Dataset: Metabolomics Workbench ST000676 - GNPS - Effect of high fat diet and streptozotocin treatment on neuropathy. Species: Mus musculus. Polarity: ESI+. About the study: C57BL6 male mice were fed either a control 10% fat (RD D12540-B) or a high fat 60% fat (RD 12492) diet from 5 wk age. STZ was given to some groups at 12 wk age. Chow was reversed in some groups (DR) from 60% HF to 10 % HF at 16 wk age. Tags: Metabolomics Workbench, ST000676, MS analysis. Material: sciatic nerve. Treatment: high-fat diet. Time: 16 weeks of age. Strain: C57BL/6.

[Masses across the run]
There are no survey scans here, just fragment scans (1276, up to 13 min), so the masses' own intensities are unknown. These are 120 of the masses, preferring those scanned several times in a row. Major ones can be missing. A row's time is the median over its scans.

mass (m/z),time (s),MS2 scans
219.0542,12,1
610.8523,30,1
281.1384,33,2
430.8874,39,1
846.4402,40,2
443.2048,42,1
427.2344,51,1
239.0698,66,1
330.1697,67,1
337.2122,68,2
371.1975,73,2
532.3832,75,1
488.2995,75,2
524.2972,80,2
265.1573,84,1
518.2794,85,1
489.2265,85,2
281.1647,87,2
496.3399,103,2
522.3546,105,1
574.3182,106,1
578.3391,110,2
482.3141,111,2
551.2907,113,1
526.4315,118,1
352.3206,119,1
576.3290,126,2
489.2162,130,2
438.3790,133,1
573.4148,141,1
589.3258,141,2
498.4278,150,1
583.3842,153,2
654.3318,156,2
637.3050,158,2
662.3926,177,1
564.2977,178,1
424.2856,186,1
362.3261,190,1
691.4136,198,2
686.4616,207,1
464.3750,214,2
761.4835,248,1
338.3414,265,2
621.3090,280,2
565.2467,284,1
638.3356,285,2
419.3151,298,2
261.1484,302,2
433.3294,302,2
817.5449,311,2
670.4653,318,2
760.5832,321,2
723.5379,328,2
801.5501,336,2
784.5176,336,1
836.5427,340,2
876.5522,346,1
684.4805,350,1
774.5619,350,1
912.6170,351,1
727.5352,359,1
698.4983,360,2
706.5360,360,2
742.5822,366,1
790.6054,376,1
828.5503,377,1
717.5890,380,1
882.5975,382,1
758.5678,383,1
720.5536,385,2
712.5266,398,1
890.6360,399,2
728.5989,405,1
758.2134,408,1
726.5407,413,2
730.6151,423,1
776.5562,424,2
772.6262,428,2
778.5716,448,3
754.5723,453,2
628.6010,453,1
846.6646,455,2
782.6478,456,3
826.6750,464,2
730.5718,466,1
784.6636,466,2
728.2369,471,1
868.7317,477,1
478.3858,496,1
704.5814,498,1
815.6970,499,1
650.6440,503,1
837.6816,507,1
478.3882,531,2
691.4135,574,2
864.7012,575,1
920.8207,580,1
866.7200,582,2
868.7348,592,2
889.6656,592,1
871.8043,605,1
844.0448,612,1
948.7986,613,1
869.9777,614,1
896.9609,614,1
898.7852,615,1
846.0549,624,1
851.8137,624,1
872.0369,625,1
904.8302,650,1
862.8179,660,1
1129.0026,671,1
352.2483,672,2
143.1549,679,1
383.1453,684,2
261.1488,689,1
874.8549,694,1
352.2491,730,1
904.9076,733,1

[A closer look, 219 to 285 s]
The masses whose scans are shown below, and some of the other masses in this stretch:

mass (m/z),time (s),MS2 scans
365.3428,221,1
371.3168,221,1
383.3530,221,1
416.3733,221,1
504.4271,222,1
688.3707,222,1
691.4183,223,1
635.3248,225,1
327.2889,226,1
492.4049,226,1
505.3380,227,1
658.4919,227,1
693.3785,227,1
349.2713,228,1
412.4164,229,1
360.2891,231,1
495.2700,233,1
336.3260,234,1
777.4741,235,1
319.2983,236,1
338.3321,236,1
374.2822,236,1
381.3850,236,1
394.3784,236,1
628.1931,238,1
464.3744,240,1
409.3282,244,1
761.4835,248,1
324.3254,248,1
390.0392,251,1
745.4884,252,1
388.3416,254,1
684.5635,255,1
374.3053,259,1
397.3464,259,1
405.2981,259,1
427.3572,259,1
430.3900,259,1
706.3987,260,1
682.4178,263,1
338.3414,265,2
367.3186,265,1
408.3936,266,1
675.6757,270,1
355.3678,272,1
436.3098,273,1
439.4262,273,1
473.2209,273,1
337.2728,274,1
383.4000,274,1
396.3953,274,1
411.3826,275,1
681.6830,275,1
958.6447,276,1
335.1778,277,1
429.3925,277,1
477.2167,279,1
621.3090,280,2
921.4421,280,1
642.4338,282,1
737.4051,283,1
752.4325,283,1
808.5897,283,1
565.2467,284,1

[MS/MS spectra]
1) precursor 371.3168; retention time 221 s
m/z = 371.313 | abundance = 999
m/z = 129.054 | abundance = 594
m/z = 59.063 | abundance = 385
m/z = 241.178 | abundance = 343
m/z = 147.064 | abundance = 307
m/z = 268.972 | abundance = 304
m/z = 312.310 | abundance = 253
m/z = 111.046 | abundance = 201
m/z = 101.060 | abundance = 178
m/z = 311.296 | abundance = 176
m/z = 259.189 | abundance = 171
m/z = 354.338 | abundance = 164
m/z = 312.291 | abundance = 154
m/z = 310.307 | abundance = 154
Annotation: C22H43O4+; most likely C22H42O4 as [M+H]+. No structure assigned.

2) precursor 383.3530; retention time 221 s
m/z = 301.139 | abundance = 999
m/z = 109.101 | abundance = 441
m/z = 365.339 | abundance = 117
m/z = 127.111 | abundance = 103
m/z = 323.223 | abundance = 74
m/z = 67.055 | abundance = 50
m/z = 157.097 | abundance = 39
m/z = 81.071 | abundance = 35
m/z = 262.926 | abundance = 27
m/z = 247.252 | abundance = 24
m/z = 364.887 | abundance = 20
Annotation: Ion formula probably C24H47O3+.

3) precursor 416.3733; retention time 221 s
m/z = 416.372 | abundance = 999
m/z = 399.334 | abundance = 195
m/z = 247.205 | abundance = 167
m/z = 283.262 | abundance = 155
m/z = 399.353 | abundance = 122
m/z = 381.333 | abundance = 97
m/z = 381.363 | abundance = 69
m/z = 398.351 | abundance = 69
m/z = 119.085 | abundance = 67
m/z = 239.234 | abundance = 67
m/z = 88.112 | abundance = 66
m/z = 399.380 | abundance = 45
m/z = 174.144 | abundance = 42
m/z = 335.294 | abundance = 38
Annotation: Ion formula probably C24H50NO4+.

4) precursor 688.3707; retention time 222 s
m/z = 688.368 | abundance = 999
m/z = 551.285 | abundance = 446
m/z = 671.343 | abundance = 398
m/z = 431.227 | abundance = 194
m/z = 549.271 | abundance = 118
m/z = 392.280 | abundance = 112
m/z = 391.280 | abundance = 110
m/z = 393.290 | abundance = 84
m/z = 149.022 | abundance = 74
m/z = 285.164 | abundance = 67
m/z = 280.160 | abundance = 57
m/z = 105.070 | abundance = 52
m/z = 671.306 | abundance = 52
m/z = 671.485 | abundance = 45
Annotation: Neutral losses: NH3 to 671.343. Low-mass fragments fit 105.070 C8H9+. Formula: undetermined. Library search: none.

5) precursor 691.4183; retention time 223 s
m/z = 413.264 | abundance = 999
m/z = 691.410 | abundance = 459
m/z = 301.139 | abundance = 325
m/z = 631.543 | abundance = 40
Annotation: Ion formula probably C40H60NaO8+. A better scan would help confirm this. (p = 0.80).
Peaks: 301.139 C16H22NaO4+ | 413.264 C24H38NaO4+ | 691.410 C40H60NaO8+ precursor

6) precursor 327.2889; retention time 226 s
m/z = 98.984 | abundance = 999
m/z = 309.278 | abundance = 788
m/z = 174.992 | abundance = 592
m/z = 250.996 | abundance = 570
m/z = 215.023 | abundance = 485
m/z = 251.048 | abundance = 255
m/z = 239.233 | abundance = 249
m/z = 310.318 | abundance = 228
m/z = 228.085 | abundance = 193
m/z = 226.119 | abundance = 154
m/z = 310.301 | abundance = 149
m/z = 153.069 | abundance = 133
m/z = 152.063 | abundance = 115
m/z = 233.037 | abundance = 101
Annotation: Neutral losses: H2O to 309.278. Formula: undetermined. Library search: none.

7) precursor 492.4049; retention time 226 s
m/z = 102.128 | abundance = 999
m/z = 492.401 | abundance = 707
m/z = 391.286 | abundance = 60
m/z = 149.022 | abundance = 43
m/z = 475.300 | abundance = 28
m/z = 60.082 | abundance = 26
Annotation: Ion formula probably C30H54NO4+. (p = 0.75).
Peaks: 102.128 C6H16N+ | 149.022 C8H5O3+ | 391.286 C24H39O4+ | 492.401 C30H54NO4+ precursor

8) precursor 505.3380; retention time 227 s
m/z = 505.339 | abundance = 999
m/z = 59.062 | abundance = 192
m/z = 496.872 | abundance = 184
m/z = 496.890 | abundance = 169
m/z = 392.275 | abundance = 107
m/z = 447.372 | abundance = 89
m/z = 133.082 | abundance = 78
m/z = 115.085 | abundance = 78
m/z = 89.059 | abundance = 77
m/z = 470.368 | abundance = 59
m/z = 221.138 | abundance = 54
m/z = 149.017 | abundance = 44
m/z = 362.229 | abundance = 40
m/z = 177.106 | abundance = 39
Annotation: Low-mass fragments fit 115.085 C5H11N2O+, 89.059 C4H9O2+. Often a marker: 89.059 (polyethylene glycol unit); isomers are possible. Formula: undetermined. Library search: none.

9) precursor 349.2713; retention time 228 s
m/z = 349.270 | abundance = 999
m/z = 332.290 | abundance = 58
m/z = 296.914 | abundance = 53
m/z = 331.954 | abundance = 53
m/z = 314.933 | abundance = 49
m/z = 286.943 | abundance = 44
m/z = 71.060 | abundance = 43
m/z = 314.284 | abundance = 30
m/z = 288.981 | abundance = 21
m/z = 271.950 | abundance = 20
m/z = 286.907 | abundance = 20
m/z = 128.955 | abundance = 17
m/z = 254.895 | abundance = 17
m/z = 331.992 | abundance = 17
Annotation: Low-mass fragments fit 71.060 C3H7N2+. Formula: undetermined. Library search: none.

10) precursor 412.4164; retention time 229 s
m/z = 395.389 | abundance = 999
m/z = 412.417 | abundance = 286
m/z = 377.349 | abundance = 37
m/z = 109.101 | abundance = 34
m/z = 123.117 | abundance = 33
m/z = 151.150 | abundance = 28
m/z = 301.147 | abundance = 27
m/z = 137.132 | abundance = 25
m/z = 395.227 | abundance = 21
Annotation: C26H54NO2+; most likely C26H50O2 as [M+NH4]+. No structure assigned. (p = 0.80). Likely class: Fatty Acyls.
Peaks: 395.389 C26H51O2+ loss of NH3 | 412.417 C26H54NO2+ precursor

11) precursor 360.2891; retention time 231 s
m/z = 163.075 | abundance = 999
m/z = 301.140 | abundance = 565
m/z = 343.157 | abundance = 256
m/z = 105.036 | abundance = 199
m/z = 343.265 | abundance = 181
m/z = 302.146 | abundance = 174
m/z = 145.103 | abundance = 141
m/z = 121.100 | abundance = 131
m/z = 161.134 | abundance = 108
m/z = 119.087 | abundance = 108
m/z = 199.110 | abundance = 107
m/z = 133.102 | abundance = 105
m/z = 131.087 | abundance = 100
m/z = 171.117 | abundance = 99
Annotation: Low-mass fragments fit 171.117 C13H15+, 133.102 C10H13+. Formula: undetermined. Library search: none.

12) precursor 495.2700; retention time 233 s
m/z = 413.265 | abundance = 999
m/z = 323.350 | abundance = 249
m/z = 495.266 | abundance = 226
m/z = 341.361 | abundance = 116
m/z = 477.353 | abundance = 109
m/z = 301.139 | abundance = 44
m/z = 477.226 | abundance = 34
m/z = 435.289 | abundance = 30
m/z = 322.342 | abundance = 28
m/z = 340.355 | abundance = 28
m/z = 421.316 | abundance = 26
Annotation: Ranked ion formulas (unconfirmed): C23H44O9P+, score 0.12. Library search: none.

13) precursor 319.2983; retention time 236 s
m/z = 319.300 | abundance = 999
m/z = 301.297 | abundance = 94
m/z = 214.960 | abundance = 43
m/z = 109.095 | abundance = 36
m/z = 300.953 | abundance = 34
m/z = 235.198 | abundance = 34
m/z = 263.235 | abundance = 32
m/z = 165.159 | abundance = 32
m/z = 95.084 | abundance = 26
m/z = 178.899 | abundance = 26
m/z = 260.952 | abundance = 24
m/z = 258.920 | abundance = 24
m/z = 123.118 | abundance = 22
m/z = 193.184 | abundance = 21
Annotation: Ion formula probably C22H39O+. A better scan would help confirm this.

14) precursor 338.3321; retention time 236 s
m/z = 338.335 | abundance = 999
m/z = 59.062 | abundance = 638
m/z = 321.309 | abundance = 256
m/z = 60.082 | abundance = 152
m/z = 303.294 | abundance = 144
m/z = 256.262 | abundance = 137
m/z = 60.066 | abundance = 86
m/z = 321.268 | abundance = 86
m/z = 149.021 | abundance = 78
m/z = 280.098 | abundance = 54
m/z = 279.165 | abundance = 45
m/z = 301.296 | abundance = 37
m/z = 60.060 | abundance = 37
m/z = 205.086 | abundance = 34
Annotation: Ion formula probably C22H42NO+. What was isolated is the M+2 isotope of that ion.

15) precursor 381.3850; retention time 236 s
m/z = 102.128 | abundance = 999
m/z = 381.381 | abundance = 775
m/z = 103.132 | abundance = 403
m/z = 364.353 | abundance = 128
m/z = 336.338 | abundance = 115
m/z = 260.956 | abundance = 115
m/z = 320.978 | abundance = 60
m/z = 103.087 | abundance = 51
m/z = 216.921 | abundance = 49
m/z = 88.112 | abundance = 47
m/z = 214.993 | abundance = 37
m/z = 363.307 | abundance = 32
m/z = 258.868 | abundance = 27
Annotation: Low-mass fragments fit 103.087 C4H11N2O+, 102.128 C6H16N+. Formula: undetermined. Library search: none.

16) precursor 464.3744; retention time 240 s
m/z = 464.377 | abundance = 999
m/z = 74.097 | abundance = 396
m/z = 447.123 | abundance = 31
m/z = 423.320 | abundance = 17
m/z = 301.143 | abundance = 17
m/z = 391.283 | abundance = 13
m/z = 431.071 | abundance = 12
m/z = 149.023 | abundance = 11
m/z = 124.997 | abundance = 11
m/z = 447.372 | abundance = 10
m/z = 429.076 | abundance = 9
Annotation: Low-mass fragments fit 74.097 C4H12N+. Ranked ion formulas (unconfirmed): C28H50NO4+, score 0.22. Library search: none.

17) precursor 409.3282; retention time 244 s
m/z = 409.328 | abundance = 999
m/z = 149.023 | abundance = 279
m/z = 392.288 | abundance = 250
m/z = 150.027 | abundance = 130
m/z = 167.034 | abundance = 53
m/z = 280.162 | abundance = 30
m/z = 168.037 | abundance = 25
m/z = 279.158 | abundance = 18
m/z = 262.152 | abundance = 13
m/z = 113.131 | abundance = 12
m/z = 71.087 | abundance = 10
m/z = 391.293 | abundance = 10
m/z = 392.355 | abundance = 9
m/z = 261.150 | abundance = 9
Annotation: Composition C23H46NaO4+; not identified further. Another ion of the same compound would help confirm this.

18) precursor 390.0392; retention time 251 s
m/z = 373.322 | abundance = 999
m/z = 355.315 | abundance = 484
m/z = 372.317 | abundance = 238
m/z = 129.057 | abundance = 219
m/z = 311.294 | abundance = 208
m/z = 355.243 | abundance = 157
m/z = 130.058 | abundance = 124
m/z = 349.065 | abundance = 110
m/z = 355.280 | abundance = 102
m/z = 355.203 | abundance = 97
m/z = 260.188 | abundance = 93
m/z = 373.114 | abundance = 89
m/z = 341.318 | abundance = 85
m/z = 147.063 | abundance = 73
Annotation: Formula: undetermined. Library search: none.

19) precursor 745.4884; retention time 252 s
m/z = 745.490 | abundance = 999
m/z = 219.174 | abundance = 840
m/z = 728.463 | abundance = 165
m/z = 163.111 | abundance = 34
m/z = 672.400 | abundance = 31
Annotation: [M+NH4]+ of C44H61N3O6; best candidate, uncertain: CC(C)(C)c1cc(Cn2c(=O)n(Cc3cc(C(C)(C)C)c(O)c(C(C)(C)C)c3)c(=O)n(Cc3cc(C(C)(C)C)c(O)c(C(C)(C)C)c3)c2=O)ccc1O. (p = 0.67). Likely class: Benzene and substituted derivatives.
Peaks: 163.111 C11H15O+ | 219.174 C15H23O+ | 728.463 C44H62N3O6+ loss of NH3 | 745.490 C44H65N4O6+ precursor
Candidates for C44H61N3O6 [M+NH4]+, with the chance of each: CC(C)(C)c1cc(Cn2c(=O)n(Cc3cc(C(C)(C)C)c(O)c(C(C)(C)C)c3)c(=O)n(Cc3cc(C(C)(C)C)c(O)c(C(C)(C)C)c3)c2=O)ccc1O: 0.67 | other: 0.33

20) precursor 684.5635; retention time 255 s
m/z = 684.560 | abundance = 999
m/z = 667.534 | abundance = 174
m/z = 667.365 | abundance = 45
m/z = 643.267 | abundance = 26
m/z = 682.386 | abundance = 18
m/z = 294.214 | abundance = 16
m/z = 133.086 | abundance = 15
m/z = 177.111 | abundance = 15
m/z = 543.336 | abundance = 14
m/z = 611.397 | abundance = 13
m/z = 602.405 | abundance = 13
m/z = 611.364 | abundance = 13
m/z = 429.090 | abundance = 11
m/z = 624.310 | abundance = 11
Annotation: Ranked ion formulas (unconfirmed): C40H75N3NaO4+, score 0.97. The first would be C40H75N3O4 as [M+Na]+. Assuming C40H75N3NaO4+: peaks explained: 667.534 C40H72N2NaO4+, 294.214 C14H29N3NaO2+. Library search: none.

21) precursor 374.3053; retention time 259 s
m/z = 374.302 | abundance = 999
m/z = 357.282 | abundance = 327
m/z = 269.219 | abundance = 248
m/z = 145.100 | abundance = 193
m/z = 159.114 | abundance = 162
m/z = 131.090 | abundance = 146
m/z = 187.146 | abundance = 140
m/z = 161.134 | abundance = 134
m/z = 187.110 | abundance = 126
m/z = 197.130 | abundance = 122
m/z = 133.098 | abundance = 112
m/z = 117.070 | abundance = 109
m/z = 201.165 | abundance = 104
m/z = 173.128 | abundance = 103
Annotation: Composition C24H40NO2+; not identified further.

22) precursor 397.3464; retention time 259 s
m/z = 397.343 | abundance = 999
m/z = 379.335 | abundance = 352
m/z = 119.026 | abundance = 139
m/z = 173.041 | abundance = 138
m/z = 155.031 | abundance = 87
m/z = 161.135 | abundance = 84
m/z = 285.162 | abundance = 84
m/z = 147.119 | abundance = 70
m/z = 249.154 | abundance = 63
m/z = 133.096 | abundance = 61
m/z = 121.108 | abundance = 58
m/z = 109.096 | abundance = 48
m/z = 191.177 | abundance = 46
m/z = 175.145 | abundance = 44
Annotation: C28H45O+; most likely C28H44O as [M+H]+. No structure assigned.

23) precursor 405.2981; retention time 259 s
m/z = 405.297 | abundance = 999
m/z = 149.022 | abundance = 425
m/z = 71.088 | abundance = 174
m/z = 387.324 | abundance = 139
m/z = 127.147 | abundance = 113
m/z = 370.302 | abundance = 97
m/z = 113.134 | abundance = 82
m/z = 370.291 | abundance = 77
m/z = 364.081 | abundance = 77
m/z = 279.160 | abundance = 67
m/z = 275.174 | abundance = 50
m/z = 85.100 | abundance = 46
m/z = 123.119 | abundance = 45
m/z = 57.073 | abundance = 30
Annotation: C25H41O4+; most likely C25H40O4 as [M+H]+. No structure assigned.

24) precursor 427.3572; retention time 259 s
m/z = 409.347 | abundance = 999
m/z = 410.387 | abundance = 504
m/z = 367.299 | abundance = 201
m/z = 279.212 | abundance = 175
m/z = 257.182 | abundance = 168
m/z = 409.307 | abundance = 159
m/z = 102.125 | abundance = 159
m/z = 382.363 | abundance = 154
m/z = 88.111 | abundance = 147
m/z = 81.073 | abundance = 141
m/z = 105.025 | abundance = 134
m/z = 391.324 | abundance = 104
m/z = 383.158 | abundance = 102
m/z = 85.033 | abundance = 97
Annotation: Neutral losses: H2O to 409.347. Low-mass fragments fit 88.111 C5H14N+. Formula: undetermined. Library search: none.

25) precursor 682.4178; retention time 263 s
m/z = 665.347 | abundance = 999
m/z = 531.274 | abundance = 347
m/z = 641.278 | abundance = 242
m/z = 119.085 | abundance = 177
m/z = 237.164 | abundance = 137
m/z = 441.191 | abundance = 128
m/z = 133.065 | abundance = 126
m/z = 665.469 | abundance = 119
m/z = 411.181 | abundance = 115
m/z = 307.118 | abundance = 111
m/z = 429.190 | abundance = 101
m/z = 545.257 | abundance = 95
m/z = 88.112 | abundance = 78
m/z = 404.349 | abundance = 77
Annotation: Low-mass fragments fit 119.085 C9H11+, 88.112 C5H14N+. Formula: undetermined. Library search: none.

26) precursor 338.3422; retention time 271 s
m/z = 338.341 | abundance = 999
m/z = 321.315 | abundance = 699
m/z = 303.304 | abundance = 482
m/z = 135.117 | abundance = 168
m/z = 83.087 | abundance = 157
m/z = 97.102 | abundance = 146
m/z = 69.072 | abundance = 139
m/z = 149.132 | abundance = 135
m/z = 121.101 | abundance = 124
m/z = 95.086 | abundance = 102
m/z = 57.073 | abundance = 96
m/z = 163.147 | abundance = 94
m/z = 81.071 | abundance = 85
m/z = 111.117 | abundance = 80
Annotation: Tentatively the lipid FA 22:1 amide (C22H43NO, [M+H]+). (p = 0.51).
Peaks: 83.087 C6H11+ | 95.086 C7H11+ | 97.102 C7H13+ | 111.117 C8H15+ | 121.101 C9H13+ | 135.117 C10H15+ | 149.132 C11H17+ | 163.147 C12H19+ | 303.304 C22H39+ loss of H2O + NH3 | 321.315 C22H41O+ loss of NH3 | 338.341 C22H44NO+ precursor

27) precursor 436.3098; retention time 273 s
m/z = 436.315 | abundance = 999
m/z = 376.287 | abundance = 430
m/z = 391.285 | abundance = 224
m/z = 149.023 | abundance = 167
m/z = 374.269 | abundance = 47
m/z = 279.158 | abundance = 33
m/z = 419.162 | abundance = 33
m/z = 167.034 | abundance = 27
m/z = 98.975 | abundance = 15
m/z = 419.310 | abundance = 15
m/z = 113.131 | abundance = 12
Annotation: Ranked ion formulas (unconfirmed): C22H46NO5S+, score 0.13. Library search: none.

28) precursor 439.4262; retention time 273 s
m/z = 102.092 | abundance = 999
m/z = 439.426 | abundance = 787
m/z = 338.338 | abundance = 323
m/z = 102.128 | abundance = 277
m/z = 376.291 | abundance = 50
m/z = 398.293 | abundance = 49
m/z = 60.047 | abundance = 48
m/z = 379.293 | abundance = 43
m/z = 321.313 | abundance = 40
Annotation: Low-mass fragments fit 102.128 C6H16N+, 102.092 C5H12NO+. Formula: undetermined. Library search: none.

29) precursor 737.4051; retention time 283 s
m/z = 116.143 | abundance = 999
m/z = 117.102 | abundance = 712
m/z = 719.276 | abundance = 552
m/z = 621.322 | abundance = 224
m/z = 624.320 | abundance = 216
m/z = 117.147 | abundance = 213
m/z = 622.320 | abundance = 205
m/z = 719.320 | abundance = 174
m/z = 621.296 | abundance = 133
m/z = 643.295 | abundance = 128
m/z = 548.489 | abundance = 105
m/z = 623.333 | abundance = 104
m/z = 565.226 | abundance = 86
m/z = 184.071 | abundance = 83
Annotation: Low-mass fragments fit 117.102 C5H13N2O+, 116.143 C7H18N+. Formula: undetermined. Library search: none.

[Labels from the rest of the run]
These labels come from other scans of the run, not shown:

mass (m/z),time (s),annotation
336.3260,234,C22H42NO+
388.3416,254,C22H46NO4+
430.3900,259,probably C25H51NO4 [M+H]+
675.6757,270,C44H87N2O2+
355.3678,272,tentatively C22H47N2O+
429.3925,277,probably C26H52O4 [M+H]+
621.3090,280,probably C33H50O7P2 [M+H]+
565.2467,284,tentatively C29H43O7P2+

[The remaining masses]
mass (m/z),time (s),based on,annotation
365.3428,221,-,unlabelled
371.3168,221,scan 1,probably C22H42O4 [M+H]+
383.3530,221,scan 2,tentatively C24H47O3+
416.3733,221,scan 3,tentatively C24H50NO4+
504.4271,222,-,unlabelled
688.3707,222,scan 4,unlabelled
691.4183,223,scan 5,tentatively C40H60NaO8+
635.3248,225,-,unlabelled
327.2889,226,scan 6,unlabelled
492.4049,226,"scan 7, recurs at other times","tentatively C30H54NO4+ (perhaps background, or a peak's tail)"
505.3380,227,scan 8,unlabelled
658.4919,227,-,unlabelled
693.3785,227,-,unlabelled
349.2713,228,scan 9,unlabelled
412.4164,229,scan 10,probably C26H50O2 [M+NH4]+
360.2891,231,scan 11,unlabelled
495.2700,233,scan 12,unlabelled
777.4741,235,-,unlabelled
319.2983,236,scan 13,tentatively C22H39O+
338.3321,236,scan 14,perhaps an isotope peak of C22H42NO+
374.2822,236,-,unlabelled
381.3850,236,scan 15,unlabelled
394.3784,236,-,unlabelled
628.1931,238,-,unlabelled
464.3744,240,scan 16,unlabelled
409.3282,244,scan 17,probably C23H46NaO4+
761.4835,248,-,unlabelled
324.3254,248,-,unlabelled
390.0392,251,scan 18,unlabelled
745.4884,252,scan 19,"tentatively CC(C)(C)c1cc(Cn2c(=O)n(Cc3cc(C(C)(C)C)c(O)c(C(C)(C)C)c3)c(=O)n(Cc3cc(C(C)(C)C)c(O)c(C(C)(C)C)c3)c2=O)ccc1O, C44H61N3O6 [M+NH4]+, usually a lab contaminant"
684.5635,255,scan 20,unlabelled
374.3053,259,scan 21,probably C24H40NO2+
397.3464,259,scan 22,probably C28H44O [M+H]+
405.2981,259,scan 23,probably C25H40O4 [M+H]+
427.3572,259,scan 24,unlabelled
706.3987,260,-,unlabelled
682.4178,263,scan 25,unlabelled
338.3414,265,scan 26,"tentatively FA 22:1 amide, C22H43NO [M+H]+, usually a lab contaminant"
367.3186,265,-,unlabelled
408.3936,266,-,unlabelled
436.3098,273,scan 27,unlabelled
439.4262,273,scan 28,unlabelled
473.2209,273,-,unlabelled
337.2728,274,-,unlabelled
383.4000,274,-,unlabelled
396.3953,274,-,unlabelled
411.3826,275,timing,probably [M+H-H2O]+ of the molecule that gives 429.3925 (C26H52O4)
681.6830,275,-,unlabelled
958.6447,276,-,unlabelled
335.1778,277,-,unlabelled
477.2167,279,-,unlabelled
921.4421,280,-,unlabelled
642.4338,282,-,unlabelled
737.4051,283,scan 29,unlabelled
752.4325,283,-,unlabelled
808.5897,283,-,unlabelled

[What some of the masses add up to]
- At 277 s, 2 masses probably come from one molecule, C26H52O4: 429.3925 [M+H]+ and 411.3826 [M+H-H2O]+.